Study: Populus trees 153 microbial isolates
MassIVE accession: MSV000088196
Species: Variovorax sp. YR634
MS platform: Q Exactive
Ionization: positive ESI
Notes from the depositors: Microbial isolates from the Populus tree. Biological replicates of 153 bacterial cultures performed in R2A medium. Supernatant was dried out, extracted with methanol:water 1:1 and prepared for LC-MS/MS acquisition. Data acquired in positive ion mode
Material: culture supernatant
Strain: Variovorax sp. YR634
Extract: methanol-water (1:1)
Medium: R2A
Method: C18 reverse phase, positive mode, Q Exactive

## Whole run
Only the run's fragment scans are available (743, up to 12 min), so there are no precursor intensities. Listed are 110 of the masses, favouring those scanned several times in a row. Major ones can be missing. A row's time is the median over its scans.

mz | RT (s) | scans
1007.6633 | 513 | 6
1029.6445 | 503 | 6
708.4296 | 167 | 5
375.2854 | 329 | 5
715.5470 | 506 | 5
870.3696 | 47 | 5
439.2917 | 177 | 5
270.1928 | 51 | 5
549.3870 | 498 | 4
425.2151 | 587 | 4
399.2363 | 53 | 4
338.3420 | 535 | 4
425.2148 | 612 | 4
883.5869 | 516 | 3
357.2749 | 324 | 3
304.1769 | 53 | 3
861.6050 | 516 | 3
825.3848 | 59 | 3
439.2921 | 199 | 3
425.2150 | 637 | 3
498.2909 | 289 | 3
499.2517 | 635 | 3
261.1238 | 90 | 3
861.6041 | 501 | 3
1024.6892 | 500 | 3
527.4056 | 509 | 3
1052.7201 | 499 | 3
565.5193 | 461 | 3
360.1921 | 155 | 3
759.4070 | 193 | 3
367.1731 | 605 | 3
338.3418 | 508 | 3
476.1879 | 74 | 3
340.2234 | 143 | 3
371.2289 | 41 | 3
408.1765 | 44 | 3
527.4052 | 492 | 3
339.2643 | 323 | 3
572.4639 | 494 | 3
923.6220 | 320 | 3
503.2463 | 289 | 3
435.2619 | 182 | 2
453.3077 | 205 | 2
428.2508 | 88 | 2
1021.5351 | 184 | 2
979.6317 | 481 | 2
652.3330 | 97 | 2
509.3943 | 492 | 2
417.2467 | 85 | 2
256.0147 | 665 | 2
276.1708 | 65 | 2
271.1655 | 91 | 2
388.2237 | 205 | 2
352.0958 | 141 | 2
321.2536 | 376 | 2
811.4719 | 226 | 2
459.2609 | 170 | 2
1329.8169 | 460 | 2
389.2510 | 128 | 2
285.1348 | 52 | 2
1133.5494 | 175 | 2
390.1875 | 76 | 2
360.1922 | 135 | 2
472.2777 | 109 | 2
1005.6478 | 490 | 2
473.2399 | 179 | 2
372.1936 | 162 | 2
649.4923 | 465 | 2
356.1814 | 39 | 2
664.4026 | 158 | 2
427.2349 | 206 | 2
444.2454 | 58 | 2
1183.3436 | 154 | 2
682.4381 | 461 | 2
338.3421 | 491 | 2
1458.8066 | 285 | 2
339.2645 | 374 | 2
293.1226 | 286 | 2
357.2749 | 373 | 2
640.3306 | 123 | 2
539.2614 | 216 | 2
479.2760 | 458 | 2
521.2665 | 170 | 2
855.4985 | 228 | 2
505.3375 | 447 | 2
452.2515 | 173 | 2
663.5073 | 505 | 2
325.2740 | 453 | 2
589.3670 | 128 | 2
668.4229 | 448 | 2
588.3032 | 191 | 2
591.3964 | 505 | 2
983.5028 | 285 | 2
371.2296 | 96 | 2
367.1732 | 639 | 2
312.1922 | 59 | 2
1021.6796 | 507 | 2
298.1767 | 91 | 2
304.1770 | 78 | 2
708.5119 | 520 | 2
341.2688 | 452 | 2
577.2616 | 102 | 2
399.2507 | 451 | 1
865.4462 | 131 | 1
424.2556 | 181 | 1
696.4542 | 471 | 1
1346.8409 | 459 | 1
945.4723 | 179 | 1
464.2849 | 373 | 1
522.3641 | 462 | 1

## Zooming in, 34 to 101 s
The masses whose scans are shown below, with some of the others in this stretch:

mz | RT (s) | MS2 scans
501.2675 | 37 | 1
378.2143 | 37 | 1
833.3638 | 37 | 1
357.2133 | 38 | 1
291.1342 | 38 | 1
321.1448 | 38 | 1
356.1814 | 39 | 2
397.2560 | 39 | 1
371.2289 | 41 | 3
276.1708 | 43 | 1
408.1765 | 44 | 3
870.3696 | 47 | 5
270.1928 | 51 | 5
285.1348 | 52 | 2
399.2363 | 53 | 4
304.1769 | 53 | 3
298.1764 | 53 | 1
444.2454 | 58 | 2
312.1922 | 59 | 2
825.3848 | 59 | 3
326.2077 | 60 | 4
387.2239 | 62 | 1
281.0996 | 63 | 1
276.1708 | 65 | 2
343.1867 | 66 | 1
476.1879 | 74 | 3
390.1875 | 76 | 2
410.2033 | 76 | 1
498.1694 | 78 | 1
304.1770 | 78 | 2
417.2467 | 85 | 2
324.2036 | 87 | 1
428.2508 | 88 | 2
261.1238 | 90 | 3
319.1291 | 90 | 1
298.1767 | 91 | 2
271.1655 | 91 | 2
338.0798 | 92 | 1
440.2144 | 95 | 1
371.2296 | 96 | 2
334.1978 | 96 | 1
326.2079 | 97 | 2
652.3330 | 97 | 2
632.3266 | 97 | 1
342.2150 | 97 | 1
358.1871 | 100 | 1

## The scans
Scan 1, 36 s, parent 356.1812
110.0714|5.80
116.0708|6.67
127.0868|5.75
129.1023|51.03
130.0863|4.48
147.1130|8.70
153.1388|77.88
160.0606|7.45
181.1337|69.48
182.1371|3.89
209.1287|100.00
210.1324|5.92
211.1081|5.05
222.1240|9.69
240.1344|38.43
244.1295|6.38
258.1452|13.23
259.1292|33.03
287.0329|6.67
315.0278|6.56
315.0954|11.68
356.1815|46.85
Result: Likely formula C16H25N3O6 ([M+H]+, ion C16H26N3O6+). Confidence 0.95.
Peak assignments:
  m/z 110.0714 C5H8N3+
  m/z 116.0708 C5H10NO2+
  m/z 127.0868 C6H11N2O+
  m/z 129.1023 C6H13N2O+
  m/z 130.0863 C6H12NO2+
  m/z 147.1130 C6H15N2O2+
  m/z 153.1388 C9H17N2+
  m/z 160.0606 C6H10NO4+
  m/z 181.1337 C10H17N2O+
  m/z 209.1287 C11H17N2O2+
  m/z 211.1081 C10H15N2O3+
  m/z 222.1240 C11H16N3O2+
  m/z 240.1344 C11H18N3O3+
  m/z 244.1295 C10H18N3O4+
  m/z 258.1452 C11H20N3O4+ loss of C5H6O2
  m/z 259.1292 C11H19N2O5+ loss of C5H7NO
  m/z 356.1815 precursor

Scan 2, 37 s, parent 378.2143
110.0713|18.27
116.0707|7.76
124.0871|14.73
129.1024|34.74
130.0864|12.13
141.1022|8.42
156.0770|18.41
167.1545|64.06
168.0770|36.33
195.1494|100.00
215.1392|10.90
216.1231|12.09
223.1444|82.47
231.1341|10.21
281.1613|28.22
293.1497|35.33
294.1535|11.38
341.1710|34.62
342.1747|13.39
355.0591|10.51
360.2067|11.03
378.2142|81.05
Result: Composition C18H28N5O4+; not identified further. Confidence 0.91.
Peak assignments:
  m/z 110.0713 C5H8N3+
  m/z 116.0707 C5H10NO2+
  m/z 124.0871 C6H10N3+
  m/z 129.1024 C6H13N2O+
  m/z 130.0864 C6H12NO2+
  m/z 141.1022 C7H13N2O+
  m/z 156.0770 C6H10N3O2+
  m/z 167.1545 C10H19N2+
  m/z 168.0770 C7H10N3O2+
  m/z 195.1494 C11H19N2O+
  m/z 215.1392 C10H19N2O3+
  m/z 216.1231 C10H18NO4+
  m/z 223.1444 C12H19N2O2+
  m/z 231.1341 C10H19N2O4+
  m/z 281.1613 C13H21N4O3+ loss of C5H7NO
  m/z 293.1497 C15H21N2O4+ loss of C3H7N3
  m/z 378.2142 precursor

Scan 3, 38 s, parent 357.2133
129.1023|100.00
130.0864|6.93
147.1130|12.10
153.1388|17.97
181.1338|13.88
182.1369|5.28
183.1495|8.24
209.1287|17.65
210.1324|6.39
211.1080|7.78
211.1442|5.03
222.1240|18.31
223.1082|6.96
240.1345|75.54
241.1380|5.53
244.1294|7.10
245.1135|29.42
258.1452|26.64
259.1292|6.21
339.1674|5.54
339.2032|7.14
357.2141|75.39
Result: Likely formula C16H28N4O5 ([M+H]+, ion C16H29N4O5+). Confidence 0.72.
Peak assignments:
  m/z 129.1023 C6H13N2O+
  m/z 130.0864 C6H12NO2+
  m/z 147.1130 C6H15N2O2+
  m/z 153.1388 C9H17N2+
  m/z 181.1338 C10H17N2O+
  m/z 183.1495 C10H19N2O+
  m/z 209.1287 C11H17N2O2+
  m/z 211.1080 C10H15N2O3+
  m/z 211.1442 C11H19N2O2+
  m/z 222.1240 C11H16N3O2+
  m/z 223.1082 C11H15N2O3+
  m/z 240.1345 C11H18N3O3+
  m/z 244.1294 C10H18N3O4+
  m/z 245.1135 C10H17N2O5+
  m/z 258.1452 C11H20N3O4+ loss of C5H9NO
  m/z 259.1292 C11H19N2O5+ loss of C5H10N2
  m/z 339.2032 C16H27N4O4+ loss of H2O
  m/z 357.2141 precursor

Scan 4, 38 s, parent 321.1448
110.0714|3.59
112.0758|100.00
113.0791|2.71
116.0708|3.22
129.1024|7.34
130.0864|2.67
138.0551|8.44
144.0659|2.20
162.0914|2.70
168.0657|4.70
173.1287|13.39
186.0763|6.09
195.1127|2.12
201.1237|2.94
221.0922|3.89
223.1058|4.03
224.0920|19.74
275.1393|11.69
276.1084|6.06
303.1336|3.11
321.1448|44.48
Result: Likely formula C16H20N2O5 ([M+H]+, ion C16H21N2O5+). Confidence 0.96.
Peak assignments:
  m/z 112.0758 C6H10NO+
  m/z 129.1024 C6H13N2O+
  m/z 138.0551 C7H8NO2+
  m/z 168.0657 C8H10NO3+
  m/z 173.1287 C8H17N2O2+
  m/z 186.0763 C8H12NO4+
  m/z 224.0920 C11H14NO4+ loss of C5H7NO
  m/z 275.1393 C15H19N2O3+ loss of CH2O2
  m/z 321.1448 precursor

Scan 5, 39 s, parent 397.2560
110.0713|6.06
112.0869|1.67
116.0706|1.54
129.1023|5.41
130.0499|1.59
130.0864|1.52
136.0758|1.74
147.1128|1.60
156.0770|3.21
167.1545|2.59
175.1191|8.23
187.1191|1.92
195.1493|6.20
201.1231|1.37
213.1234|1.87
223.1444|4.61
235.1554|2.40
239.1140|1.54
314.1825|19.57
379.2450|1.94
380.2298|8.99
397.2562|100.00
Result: Likely formula C18H32N6O4 ([M+H]+, ion C18H33N6O4+). Confidence 0.70.
Peak assignments:
  m/z 110.0713 C5H8N3+
  m/z 112.0869 C5H10N3+
  m/z 116.0706 C5H10NO2+
  m/z 129.1023 C6H13N2O+
  m/z 130.0499 C5H8NO3+
  m/z 130.0864 C6H12NO2+
  m/z 136.0758 C8H10NO+
  m/z 147.1128 C6H15N2O2+
  m/z 156.0770 C6H10N3O2+
  m/z 167.1545 C10H19N2+
  m/z 175.1191 C6H15N4O2+
  m/z 187.1191 C7H15N4O2+
  m/z 195.1493 C11H19N2O+
  m/z 201.1231 C9H17N2O3+
  m/z 213.1234 C10H17N2O3+
  m/z 223.1444 C12H19N2O2+
  m/z 235.1554 C12H19N4O+
  m/z 239.1140 C10H15N4O3+
  m/z 314.1825 C13H24N5O4+ loss of C5H9N
  m/z 379.2450 C18H31N6O3+ loss of H2O
  m/z 380.2298 C18H30N5O4+ loss of NH3
  m/z 397.2562 precursor

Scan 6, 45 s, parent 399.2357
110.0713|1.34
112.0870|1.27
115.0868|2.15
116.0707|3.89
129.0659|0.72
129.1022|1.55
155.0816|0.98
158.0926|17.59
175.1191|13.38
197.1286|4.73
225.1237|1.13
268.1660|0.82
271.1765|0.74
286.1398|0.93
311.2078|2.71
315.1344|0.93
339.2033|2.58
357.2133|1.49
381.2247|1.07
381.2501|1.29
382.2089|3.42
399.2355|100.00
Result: Likely formula C17H30N6O5 ([M+H]+, ion C17H31N6O5+). Confidence 0.99.
Peak assignments:
  m/z 110.0713 C5H8N3+
  m/z 112.0870 C5H10N3+
  m/z 115.0868 C5H11N2O+
  m/z 116.0707 C5H10NO2+
  m/z 129.0659 C5H9N2O2+
  m/z 129.1022 C6H13N2O+
  m/z 155.0816 C7H11N2O2+
  m/z 158.0926 C6H12N3O2+
  m/z 175.1191 C6H15N4O2+
  m/z 197.1286 C10H17N2O2+
  m/z 225.1237 C11H17N2O3+
  m/z 268.1660 C13H22N3O3+
  m/z 271.1765 C12H23N4O3+
  m/z 286.1398 C12H20N3O5+
  m/z 311.2078 C15H27N4O3+ loss of C2H4N2O2
  m/z 339.2033 C16H27N4O4+ loss of CH4N2O
  m/z 357.2133 C16H29N4O5+ loss of CH2N2
  m/z 381.2247 C17H29N6O4+ loss of H2O
  m/z 382.2089 C17H28N5O5+ loss of NH3
  m/z 399.2355 precursor

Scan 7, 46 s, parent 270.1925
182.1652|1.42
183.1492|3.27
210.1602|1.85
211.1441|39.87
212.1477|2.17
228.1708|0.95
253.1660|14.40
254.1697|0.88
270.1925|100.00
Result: Likely formula C12H23N5O2 ([M+H]+, ion C12H24N5O2+). Confidence 0.99.
Peak assignments:
  m/z 183.1492 C10H19N2O+ loss of C2H5N3O
  m/z 210.1602 C11H20N3O+ loss of CH4N2O
  m/z 211.1441 C11H19N2O2+ loss of CH5N3
  m/z 253.1660 C12H21N4O2+ loss of NH3
  m/z 270.1925 precursor
Structure candidates for C12H23N5O2 [M+H]+, most likely first:
  cyclo(L-Leu-Arg), CC(C)CC1NC(=O)C(CCCNC(=N)N)NC1=O, p=43%
  CCC(C)C1NC(=O)C(CCCNC(=N)N)NC1=O (in silico), p=4%
  something else, p=53%

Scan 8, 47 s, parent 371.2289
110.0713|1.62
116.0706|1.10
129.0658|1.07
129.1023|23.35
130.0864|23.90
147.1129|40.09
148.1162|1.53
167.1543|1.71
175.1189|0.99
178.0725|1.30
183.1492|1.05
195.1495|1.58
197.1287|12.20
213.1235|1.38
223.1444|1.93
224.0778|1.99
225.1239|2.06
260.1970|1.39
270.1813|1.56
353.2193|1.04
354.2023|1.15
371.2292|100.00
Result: Likely formula C17H30N4O5 ([M+H]+, ion C17H31N4O5+). Confidence 0.96.
Peak assignments:
  m/z 110.0713 C5H8N3+
  m/z 129.1023 C6H13N2O+
  m/z 130.0864 C6H12NO2+
  m/z 147.1129 C6H15N2O2+
  m/z 167.1543 C10H19N2+
  m/z 197.1287 C10H17N2O2+
  m/z 223.1444 C12H19N2O2+
  m/z 225.1239 C11H17N2O3+
  m/z 371.2292 precursor
Structure candidates for C17H30N4O5 [M+H]+, most likely first:
  Pyroglutamylisoleucyllysine, CCC(C)C(NC(=O)C1CCC(=O)N1)C(=O)NC(CCCCN)C(=O)O, p=24%
  PyroGlu-Leu-Lys, CC(C)CC(NC(=O)C1CCC(=O)N1)C(=O)NC(CCCCN)C(=O)O, p=18%
  something else, p=58%

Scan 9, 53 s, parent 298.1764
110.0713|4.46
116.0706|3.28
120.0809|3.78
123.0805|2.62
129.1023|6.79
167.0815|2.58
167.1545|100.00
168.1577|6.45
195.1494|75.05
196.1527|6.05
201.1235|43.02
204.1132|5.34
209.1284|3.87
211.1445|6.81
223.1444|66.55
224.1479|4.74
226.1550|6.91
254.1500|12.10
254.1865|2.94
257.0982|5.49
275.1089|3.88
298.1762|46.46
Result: Tentative composition C14H24N3O4+. Confidence 0.52.
Peak assignments:
  m/z 110.0713 C5H8N3+
  m/z 129.1023 C6H13N2O+
  m/z 167.1545 C10H19N2+
  m/z 195.1494 C11H19N2O+
  m/z 201.1235 C9H17N2O3+ loss of C5H7NO
  m/z 204.1132 C11H14N3O+
  m/z 211.1445 C11H19N2O2+ loss of C3H5NO2
  m/z 223.1444 C12H19N2O2+ loss of C2H5NO2
  m/z 226.1550 C11H20N3O2+ loss of C3H4O2
  m/z 254.1500 C12H20N3O3+ loss of C2H4O
  m/z 298.1762 precursor

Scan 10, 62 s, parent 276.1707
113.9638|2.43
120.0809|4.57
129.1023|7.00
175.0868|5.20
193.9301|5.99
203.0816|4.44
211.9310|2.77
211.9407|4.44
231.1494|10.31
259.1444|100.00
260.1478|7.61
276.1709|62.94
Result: Likely formula C15H21N3O2 ([M+H]+, ion C15H22N3O2+). Confidence 0.71.
Peak assignments:
  m/z 120.0809 C8H10N+
  m/z 129.1023 C6H13N2O+
  m/z 175.0868 C10H11N2O+
  m/z 203.0816 C11H11N2O2+ loss of C4H11N
  m/z 231.1494 C14H19N2O+ loss of CH3NO
  m/z 259.1444 C15H19N2O2+ loss of NH3
  m/z 276.1709 precursor
Structure candidates for C15H21N3O2 [M+H]+, most likely first:
  3-(4-aminobutyl)-6-benzylpiperazine-2,5-dione, NCCCCC1NC(=O)C(Cc2ccccc2)NC1=O, p=39%
  something else, p=61%

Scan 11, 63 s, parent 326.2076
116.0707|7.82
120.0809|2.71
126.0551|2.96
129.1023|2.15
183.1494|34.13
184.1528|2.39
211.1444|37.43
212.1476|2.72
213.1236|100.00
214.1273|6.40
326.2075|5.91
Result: Likely formula C16H27N3O4 ([M+H]+, ion C16H28N3O4+). Confidence 1.00. Class: Polypeptides.
Peak assignments:
  m/z 116.0707 C5H10NO2+
  m/z 183.1494 C10H19N2O+
  m/z 211.1444 C11H19N2O2+
  m/z 213.1236 C10H17N2O3+
  m/z 326.2075 precursor
Structure candidates for C16H27N3O4 [M+H]+, most likely first:
  Ile-Pro-Pro, CCC(C)C(N)C(=O)N1CCCC1C(=O)N1CCCC1C(=O)O, p=47%
  Leu-Pro-Pro, CC(C)CC(N)C(=O)N1CCCC1C(=O)N1CCCC1C(=O)O, p=32%
  something else, p=21%

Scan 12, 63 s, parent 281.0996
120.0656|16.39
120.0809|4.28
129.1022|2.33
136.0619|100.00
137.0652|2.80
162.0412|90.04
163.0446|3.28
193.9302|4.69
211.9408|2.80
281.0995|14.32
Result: Tentatively 3-hydroxy-2-(7H-purin-6-ylcarbamoylamino)butanoic acid, CC(O)C(NC(=O)Nc1ncnc2nc[nH]c12)C(=O)O (C10H12N6O4, [M+H]+). Confidence 0.66.
Peak assignments:
  m/z 120.0656 C4H10NO3+
  m/z 136.0619 C5H6N5+
  m/z 162.0412 C6H4N5O+
  m/z 281.0995 precursor
Structure candidates for C10H12N6O4 [M+H]+, most likely first:
  3-hydroxy-2-(7H-purin-6-ylcarbamoylamino)butanoic acid, CC(O)C(NC(=O)Nc1ncnc2nc[nH]c12)C(=O)O, p=66%
  something else, p=34%

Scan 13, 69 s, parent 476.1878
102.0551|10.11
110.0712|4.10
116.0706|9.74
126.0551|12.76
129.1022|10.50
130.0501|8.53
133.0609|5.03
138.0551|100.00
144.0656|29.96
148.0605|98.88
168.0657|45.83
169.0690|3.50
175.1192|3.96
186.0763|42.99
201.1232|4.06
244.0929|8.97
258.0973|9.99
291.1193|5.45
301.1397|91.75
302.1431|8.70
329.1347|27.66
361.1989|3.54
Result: C19H29N3O11, [M+H]+: (anNAM)-Ae or an isomer (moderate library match). CC(=O)NC1C2OCC(O2)C(O)C1OC(C)C(=O)NC(C)C(=O)NC(CCC(=O)O)C(=O)O.
Peak assignments:
  m/z 102.0551 C4H8NO2+
  m/z 116.0706 C5H10NO2+
  m/z 126.0551 C6H8NO2+
  m/z 129.1022 C6H13N2O+
  m/z 130.0501 C5H8NO3+
  m/z 138.0551 C7H8NO2+
  m/z 144.0656 C6H10NO3+
  m/z 148.0605 C5H10NO4+
  m/z 168.0657 C8H10NO3+
  m/z 186.0763 C8H12NO4+
  m/z 258.0973 C11H16NO6+
  m/z 301.1397 C13H21N2O6+
  m/z 329.1347 C14H21N2O7+

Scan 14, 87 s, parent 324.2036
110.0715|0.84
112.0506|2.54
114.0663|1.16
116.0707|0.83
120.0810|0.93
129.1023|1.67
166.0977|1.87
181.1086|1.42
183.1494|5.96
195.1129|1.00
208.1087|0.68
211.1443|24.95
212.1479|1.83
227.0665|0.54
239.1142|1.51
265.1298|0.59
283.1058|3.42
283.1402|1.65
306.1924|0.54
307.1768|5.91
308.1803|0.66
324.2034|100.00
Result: Formula C15H25N5O3 ([M+H]+), rings plus double bonds: 6. No structure assigned.
Peak assignments:
  m/z 112.0506 C4H6N3O+
  m/z 114.0663 C4H8N3O+
  m/z 129.1023 C6H13N2O+
  m/z 166.0977 C8H12N3O+
  m/z 181.1086 C8H13N4O+
  m/z 183.1494 C10H19N2O+
  m/z 195.1129 C10H15N2O2+
  m/z 211.1443 C11H19N2O2+
  m/z 239.1142 C10H15N4O3+ loss of C5H11N
  m/z 307.1768 C15H23N4O3+ loss of NH3
  m/z 324.2034 precursor

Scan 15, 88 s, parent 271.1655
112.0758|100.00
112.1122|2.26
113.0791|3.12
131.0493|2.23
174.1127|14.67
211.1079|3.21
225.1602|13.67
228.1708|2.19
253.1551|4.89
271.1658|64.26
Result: Likely formula C13H22N2O4 ([M+H]+, ion C13H23N2O4+). Confidence 0.98.
Peak assignments:
  m/z 112.0758 C6H10NO+
  m/z 174.1127 C8H16NO3+ loss of C5H7NO
  m/z 225.1602 C12H21N2O2+ loss of CH2O2
  m/z 253.1551 C13H21N2O3+ loss of H2O
  m/z 271.1658 precursor

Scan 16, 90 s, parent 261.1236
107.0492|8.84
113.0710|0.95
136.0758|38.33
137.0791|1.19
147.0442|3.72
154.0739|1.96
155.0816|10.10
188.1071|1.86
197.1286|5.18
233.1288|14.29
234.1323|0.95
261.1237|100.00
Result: [M+H]+ of C14H16N2O3. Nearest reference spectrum cyclo(tyrosyl-prolyl), O=C1C(Cc2ccc(O)cc2)N=C(O)C2CCCN12; the fit is partial, so an isomer is as likely.
Peak assignments:
  m/z 107.0492 C7H7O+
  m/z 113.0710 C5H9N2O+
  m/z 136.0758 C8H10NO+
  m/z 147.0442 C9H7O2+
  m/z 155.0816 C7H11N2O2+
  m/z 188.1071 C12H14NO+ loss of C2H3NO2
  m/z 233.1288 C13H17N2O2+ loss of CO
  m/z 261.1237 precursor

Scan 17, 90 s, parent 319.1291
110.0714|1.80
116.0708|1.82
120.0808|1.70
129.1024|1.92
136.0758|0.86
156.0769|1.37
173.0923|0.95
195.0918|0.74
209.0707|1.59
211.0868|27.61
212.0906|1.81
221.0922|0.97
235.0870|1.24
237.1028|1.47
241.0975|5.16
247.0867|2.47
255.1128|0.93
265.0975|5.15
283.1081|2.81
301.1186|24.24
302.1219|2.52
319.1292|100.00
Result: Tentative composition C16H19N2O5+. Confidence 0.65.
Peak assignments:
  m/z 116.0708 C5H10NO2+
  m/z 120.0808 C8H10N+
  m/z 129.1024 C6H13N2O+
  m/z 209.0707 C13H9N2O+
  m/z 211.0868 C13H11N2O+
  m/z 235.0870 C15H11N2O+
  m/z 237.1028 C15H13N2O+
  m/z 241.0975 C14H13N2O2+ loss of C2H6O3
  m/z 247.0867 C16H11N2O+
  m/z 265.0975 C16H13N2O2+ loss of 3 H2O
  m/z 283.1081 C16H15N2O3+ loss of 2 H2O
  m/z 301.1186 C16H17N2O4+ loss of H2O
  m/z 319.1292 precursor

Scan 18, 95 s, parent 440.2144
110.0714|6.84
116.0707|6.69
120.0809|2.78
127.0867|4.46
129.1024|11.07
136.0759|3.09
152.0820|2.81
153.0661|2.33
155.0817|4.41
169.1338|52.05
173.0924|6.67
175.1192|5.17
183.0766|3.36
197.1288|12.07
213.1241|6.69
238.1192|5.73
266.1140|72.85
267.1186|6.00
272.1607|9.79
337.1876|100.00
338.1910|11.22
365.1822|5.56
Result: Likely formula C19H29N5O7 ([M+H]+, ion C19H30N5O7+). Confidence 0.94. Class: Polypeptides.
Peak assignments:
  m/z 110.0714 C5H8N3+
  m/z 116.0707 C5H10NO2+
  m/z 127.0867 C6H11N2O+
  m/z 129.1024 C6H13N2O+
  m/z 155.0817 C7H11N2O2+
  m/z 169.1338 C9H17N2O+
  m/z 173.0924 C7H13N2O3+
  m/z 175.1192 C6H15N4O2+
  m/z 197.1288 C10H17N2O2+
  m/z 213.1241 C10H17N2O3+
  m/z 238.1192 C11H16N3O3+
  m/z 266.1140 C12H16N3O4+
  m/z 272.1607 C12H22N3O4+
  m/z 337.1876 C16H25N4O4+
  m/z 365.1822 C17H25N4O5+ loss of C2H5NO2
Structure candidates for C19H29N5O7 [M+H]+, most likely first:
  CC(C)C(NC(=O)C1CCCN1C(=O)CNC(=O)C1CCC(=O)N1)C(=O)NCC(=O)O (in silico), p=22%
  something else, p=78%

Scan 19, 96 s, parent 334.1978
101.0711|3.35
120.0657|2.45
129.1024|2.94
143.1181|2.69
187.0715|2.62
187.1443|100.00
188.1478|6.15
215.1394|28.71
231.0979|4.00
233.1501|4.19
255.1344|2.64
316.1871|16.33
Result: Likely formula C14H27N3O6 ([M+H]+, ion C14H28N3O6+). Confidence 0.95. Class: Polypeptides.
Peak assignments:
  m/z 187.1443 C9H19N2O2+
  m/z 215.1394 C10H19N2O3+
  m/z 231.0979 C9H15N2O5+
  m/z 233.1501 C10H21N2O4+
  m/z 316.1871 C14H26N3O5+ loss of H2O
Structure candidates for C14H27N3O6 [M+H]+, most likely first:
  Thr-Leu-Thr, CC(C)CC(NC(=O)C(N)C(C)O)C(=O)NC(C(=O)O)C(C)O, p=19%
  Thr-Ile-Thr, CCC(C)C(NC(=O)C(N)C(C)O)C(=O)NC(C(=O)O)C(C)O, p=11%
  something else, p=70%

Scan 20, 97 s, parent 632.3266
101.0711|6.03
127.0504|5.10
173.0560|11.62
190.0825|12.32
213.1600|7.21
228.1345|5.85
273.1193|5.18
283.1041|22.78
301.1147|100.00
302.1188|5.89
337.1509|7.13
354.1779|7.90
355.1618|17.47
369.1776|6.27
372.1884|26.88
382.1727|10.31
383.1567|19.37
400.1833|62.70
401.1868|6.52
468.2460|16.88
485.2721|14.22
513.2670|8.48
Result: Likely formula C26H45N7O11 ([M+H]+, ion C26H46N7O11+). Confidence 0.91.
Peak assignments:
  m/z 101.0711 C4H9N2O+
  m/z 127.0504 C5H7N2O2+
  m/z 173.0560 C6H9N2O4+
  m/z 190.0825 C6H12N3O4+
  m/z 213.1600 C11H21N2O2+
  m/z 228.1345 C10H18N3O3+
  m/z 283.1041 C11H15N4O5+
  m/z 301.1147 C11H17N4O6+
  m/z 354.1779 C15H24N5O5+
  m/z 355.1618 C15H23N4O6+
  m/z 369.1776 C16H25N4O6+
  m/z 372.1884 C15H26N5O6+
  m/z 383.1567 C16H23N4O7+
  m/z 513.2670 C22H37N6O8+

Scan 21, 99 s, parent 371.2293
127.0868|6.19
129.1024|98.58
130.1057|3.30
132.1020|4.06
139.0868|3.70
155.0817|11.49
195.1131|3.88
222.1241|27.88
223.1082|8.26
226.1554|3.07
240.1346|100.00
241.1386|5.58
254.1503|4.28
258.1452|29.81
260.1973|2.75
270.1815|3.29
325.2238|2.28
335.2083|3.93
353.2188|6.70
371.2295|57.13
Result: Composition C17H31N4O5+; not identified further. Confidence 1.00.
Peak assignments:
  m/z 127.0868 C6H11N2O+
  m/z 129.1024 C6H13N2O+
  m/z 132.1020 C6H14NO2+
  m/z 155.0817 C7H11N2O2+
  m/z 222.1241 C11H16N3O2+
  m/z 223.1082 C11H15N2O3+
  m/z 240.1346 C11H18N3O3+
  m/z 254.1503 C12H20N3O3+
  m/z 258.1452 C11H20N3O4+
  m/z 353.2188 C17H29N4O4+ loss of H2O
  m/z 371.2295 precursor

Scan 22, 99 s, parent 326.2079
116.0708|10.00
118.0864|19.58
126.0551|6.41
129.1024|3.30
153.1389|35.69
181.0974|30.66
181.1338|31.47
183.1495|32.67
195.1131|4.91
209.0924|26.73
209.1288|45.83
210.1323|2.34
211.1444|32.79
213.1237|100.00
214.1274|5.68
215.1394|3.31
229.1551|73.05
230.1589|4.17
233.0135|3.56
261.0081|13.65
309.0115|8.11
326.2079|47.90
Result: Likely formula C16H27N3O4 ([M+H]+, ion C16H28N3O4+). Confidence 0.98.
Peak assignments:
  m/z 116.0708 C5H10NO2+
  m/z 118.0864 C5H12NO2+
  m/z 126.0551 C6H8NO2+
  m/z 153.1389 C9H17N2+
  m/z 181.0974 C9H13N2O2+
  m/z 181.1338 C10H17N2O+
  m/z 183.1495 C10H19N2O+
  m/z 195.1131 C10H15N2O2+
  m/z 209.0924 C10H13N2O3+
  m/z 209.1288 C11H17N2O2+
  m/z 211.1444 C11H19N2O2+
  m/z 213.1237 C10H17N2O3+
  m/z 229.1551 C11H21N2O3+ loss of C5H7NO
  m/z 326.2079 precursor

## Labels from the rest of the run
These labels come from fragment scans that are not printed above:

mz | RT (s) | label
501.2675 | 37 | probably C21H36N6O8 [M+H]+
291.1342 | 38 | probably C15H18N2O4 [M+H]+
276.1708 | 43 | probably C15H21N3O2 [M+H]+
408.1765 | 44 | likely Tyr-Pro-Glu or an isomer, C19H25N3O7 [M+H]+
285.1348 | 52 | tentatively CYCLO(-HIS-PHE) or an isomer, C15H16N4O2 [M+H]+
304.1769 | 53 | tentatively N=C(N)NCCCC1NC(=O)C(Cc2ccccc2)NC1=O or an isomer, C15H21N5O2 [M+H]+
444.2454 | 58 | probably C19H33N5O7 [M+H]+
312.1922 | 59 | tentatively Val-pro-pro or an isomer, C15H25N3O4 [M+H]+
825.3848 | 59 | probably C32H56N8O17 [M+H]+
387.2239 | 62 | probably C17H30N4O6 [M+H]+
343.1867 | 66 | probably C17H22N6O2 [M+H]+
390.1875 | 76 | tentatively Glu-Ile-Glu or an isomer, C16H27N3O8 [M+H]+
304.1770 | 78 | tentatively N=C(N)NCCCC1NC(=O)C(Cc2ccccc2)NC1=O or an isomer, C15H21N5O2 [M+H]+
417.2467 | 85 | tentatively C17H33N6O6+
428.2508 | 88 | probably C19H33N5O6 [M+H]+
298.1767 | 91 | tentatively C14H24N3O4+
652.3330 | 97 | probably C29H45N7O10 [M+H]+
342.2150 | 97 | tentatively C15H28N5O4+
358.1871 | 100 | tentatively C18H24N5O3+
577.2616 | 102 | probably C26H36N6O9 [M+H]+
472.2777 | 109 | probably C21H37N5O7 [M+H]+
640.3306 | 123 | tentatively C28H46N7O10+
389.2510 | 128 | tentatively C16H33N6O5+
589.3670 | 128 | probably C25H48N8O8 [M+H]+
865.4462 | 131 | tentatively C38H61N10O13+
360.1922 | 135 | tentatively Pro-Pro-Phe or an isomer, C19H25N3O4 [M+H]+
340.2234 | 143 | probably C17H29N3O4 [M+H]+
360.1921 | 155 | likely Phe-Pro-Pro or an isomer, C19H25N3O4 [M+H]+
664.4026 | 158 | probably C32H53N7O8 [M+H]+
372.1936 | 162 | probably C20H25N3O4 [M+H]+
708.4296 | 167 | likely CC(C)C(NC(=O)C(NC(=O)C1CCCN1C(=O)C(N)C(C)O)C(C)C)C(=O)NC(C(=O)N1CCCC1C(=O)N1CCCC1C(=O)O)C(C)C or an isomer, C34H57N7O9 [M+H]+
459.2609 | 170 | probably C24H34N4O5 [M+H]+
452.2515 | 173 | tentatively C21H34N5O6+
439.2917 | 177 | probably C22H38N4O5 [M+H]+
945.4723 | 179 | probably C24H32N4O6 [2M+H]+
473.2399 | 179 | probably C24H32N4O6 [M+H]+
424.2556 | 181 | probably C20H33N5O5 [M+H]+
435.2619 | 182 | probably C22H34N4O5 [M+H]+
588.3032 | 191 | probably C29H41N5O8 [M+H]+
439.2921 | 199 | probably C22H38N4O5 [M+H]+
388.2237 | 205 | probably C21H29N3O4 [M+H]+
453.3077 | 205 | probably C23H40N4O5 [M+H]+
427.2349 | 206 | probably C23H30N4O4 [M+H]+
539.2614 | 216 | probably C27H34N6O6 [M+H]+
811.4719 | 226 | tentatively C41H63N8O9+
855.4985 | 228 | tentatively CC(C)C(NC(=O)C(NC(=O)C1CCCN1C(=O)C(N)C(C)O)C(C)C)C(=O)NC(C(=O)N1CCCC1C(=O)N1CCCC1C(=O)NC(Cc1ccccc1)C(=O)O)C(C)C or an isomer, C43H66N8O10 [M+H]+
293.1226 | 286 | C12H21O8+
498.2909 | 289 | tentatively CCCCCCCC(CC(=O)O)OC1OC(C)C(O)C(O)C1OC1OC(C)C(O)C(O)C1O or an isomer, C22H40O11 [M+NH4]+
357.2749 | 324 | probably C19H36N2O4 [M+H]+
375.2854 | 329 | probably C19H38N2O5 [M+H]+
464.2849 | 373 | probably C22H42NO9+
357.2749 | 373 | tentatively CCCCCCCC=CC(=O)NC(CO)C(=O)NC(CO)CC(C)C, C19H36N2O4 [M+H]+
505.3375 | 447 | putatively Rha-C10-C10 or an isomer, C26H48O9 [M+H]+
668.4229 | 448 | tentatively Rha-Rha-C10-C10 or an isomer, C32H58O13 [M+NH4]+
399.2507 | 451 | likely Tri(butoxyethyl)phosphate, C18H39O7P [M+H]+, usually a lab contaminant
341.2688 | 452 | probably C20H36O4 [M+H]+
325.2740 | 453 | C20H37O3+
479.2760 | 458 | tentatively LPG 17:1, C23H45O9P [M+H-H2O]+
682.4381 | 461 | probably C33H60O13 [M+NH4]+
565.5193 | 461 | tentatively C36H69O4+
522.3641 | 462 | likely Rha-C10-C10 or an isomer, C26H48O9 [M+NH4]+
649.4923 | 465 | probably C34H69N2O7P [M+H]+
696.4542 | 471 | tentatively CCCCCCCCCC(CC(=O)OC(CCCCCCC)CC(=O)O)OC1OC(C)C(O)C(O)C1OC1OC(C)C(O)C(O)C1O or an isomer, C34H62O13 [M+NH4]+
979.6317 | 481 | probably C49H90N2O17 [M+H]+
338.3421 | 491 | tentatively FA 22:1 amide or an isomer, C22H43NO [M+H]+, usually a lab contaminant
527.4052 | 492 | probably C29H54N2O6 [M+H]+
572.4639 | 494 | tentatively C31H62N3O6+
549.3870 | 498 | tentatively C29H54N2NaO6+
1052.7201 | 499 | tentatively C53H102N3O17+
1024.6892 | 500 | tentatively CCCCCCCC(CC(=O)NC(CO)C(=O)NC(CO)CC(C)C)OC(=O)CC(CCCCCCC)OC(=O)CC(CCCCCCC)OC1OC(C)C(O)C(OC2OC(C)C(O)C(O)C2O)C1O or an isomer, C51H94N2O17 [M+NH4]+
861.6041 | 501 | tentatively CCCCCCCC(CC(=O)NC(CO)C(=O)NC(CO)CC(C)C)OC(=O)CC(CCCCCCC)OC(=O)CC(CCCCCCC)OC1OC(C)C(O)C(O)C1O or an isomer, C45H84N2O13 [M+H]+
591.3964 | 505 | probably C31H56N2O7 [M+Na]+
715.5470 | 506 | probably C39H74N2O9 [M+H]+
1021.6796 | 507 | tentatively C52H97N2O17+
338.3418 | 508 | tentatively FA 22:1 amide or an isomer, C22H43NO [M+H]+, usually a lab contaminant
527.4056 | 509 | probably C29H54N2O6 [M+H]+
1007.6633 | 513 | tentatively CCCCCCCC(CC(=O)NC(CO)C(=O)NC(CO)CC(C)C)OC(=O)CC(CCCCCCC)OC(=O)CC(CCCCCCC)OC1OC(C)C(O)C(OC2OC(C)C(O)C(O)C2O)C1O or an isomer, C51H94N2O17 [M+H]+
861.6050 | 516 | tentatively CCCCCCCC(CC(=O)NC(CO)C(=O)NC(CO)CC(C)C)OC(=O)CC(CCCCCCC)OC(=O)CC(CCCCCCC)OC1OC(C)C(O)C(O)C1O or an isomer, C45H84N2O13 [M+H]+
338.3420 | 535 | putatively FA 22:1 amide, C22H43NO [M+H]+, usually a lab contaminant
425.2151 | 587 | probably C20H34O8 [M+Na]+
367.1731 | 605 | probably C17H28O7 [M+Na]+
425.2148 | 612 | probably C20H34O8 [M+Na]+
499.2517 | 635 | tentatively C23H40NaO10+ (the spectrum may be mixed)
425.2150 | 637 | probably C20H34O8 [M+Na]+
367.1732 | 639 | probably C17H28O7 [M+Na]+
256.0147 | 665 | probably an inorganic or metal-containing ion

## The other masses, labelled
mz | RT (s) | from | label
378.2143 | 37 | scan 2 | C18H28N5O4+
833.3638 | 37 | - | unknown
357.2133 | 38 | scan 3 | probably C16H28N4O5 [M+H]+
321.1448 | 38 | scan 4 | probably C16H20N2O5 [M+H]+
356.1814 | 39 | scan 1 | probably C16H25N3O6 [M+H]+
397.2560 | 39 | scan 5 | probably C18H32N6O4 [M+H]+
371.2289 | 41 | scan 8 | probably C17H30N4O5 [M+H]+
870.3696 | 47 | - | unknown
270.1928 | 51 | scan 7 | probably C12H23N5O2 [M+H]+
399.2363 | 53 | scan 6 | probably C17H30N6O5 [M+H]+
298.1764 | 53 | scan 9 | tentatively C14H24N3O4+
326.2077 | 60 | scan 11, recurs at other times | probably C16H27N3O4 [M+H]+ (perhaps background, or a peak's tail)
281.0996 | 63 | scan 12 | tentatively 3-hydroxy-2-(7H-purin-6-ylcarbamoylamino)butanoic acid, C10H12N6O4 [M+H]+
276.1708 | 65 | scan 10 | probably C15H21N3O2 [M+H]+
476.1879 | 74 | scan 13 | tentatively (anNAM)-Ae or an isomer, C19H29N3O11 [M+H]+
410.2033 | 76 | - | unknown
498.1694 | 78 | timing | probably [M+Na]+ of the molecule that gives 476.1879 (tentatively (anNAM)-Ae or an isomer)
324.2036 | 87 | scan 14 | probably C15H25N5O3 [M+H]+
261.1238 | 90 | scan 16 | tentatively cyclo(tyrosyl-prolyl) or an isomer, C14H16N2O3 [M+H]+
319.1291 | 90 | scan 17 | tentatively C16H19N2O5+
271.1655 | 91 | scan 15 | probably C13H22N2O4 [M+H]+
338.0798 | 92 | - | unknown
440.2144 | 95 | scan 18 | probably C19H29N5O7 [M+H]+
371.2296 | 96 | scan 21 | C17H31N4O5+
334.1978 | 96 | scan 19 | probably C14H27N3O6 [M+H]+
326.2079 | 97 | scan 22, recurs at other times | probably C16H27N3O4 [M+H]+ (perhaps background, or a peak's tail)
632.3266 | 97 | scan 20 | probably C26H45N7O11 [M+H]+
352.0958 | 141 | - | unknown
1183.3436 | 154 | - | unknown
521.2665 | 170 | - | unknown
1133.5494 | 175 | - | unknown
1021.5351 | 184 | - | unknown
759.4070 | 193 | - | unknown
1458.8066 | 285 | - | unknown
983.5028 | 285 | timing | probably [2M+Na]+ of the molecule that gives 498.2909 (C22H40O11)
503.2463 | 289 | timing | probably [M+Na]+ of the molecule that gives 498.2909 (C22H40O11)
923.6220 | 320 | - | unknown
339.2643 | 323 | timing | probably [M+H-H2O]+ of the molecule that gives 357.2749 (C19H36N2O4)
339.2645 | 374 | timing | probably [M+H-H2O]+ of the molecule that gives 357.2749 (tentatively CCCCCCCC=CC(=O)NC(CO)C(=O)NC(CO)CC(C)C)
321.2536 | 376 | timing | probably [M+H-2H2O]+ of the molecule that gives 357.2749 (tentatively CCCCCCCC=CC(=O)NC(CO)C(=O)NC(CO)CC(C)C)
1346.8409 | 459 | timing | probably [2M+NH4]+ of the molecule that gives 682.4381 (C33H60O13)
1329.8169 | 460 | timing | probably [2M+H]+ of the molecule that gives 682.4381 (C33H60O13)
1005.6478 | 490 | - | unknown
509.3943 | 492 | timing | probably [M+H-H2O]+ of the molecule that gives 527.4052 (C29H54N2O6)
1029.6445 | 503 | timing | probably [M+Na]+ of the molecule that gives 1024.6892 (C51H94N2O17)
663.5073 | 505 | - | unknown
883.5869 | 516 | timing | probably [M+Na]+ of the molecule that gives 861.6050 (C45H84N2O13)
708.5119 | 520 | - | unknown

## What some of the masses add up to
- At 74 s, 2 masses probably come from one molecule, tentatively (anNAM)-Ae or an isomer (C19H29N3O11): 476.1879 [M+H]+ and 498.1694 [M+Na]+.
- At 289 s, 3 masses probably come from one molecule, tentatively CCCCCCCC(CC(=O)O)OC1OC(C)C(O)C(O)C1OC1OC(C)C(O)C(O)C1O or an isomer (C22H40O11): 498.2909 [M+NH4]+, 503.2463 [M+Na]+ and 983.5028 [2M+Na]+.
- At 324 s, 2 masses probably come from one molecule, C19H36N2O4: 357.2749 [M+H]+ and 339.2643 [M+H-H2O]+.
- At 373 s, 3 masses probably come from one molecule, tentatively CCCCCCCC=CC(=O)NC(CO)C(=O)NC(CO)CC(C)C (C19H36N2O4): 357.2749 [M+H]+, 339.2645 [M+H-H2O]+ and 321.2536 [M+H-2H2O]+.
- At 461 s, 3 masses probably come from one molecule, C33H60O13: 682.4381 [M+NH4]+, 1329.8169 [2M+H]+ and 1346.8409 [2M+NH4]+.
- At 492 s, 2 masses probably come from one molecule, C29H54N2O6: 527.4052 [M+H]+ and 509.3943 [M+H-H2O]+.
- At 500 s, 2 masses probably come from one molecule, tentatively CCCCCCCC(CC(=O)NC(CO)C(=O)NC(CO)CC(C)C)OC(=O)CC(CCCCCCC)OC(=O)CC(CCCCCCC)OC1OC(C)C(O)C(OC2OC(C)C(O)C(O)C2O)C1O or an isomer (C51H94N2O17): 1024.6892 [M+NH4]+ and 1029.6445 [M+Na]+.
- At 516 s, 2 masses probably come from one molecule, tentatively CCCCCCCC(CC(=O)NC(CO)C(=O)NC(CO)CC(C)C)OC(=O)CC(CCCCCCC)OC(=O)CC(CCCCCCC)OC1OC(C)C(O)C(O)C1O or an isomer (C45H84N2O13): 861.6050 [M+H]+ and 883.5869 [M+Na]+.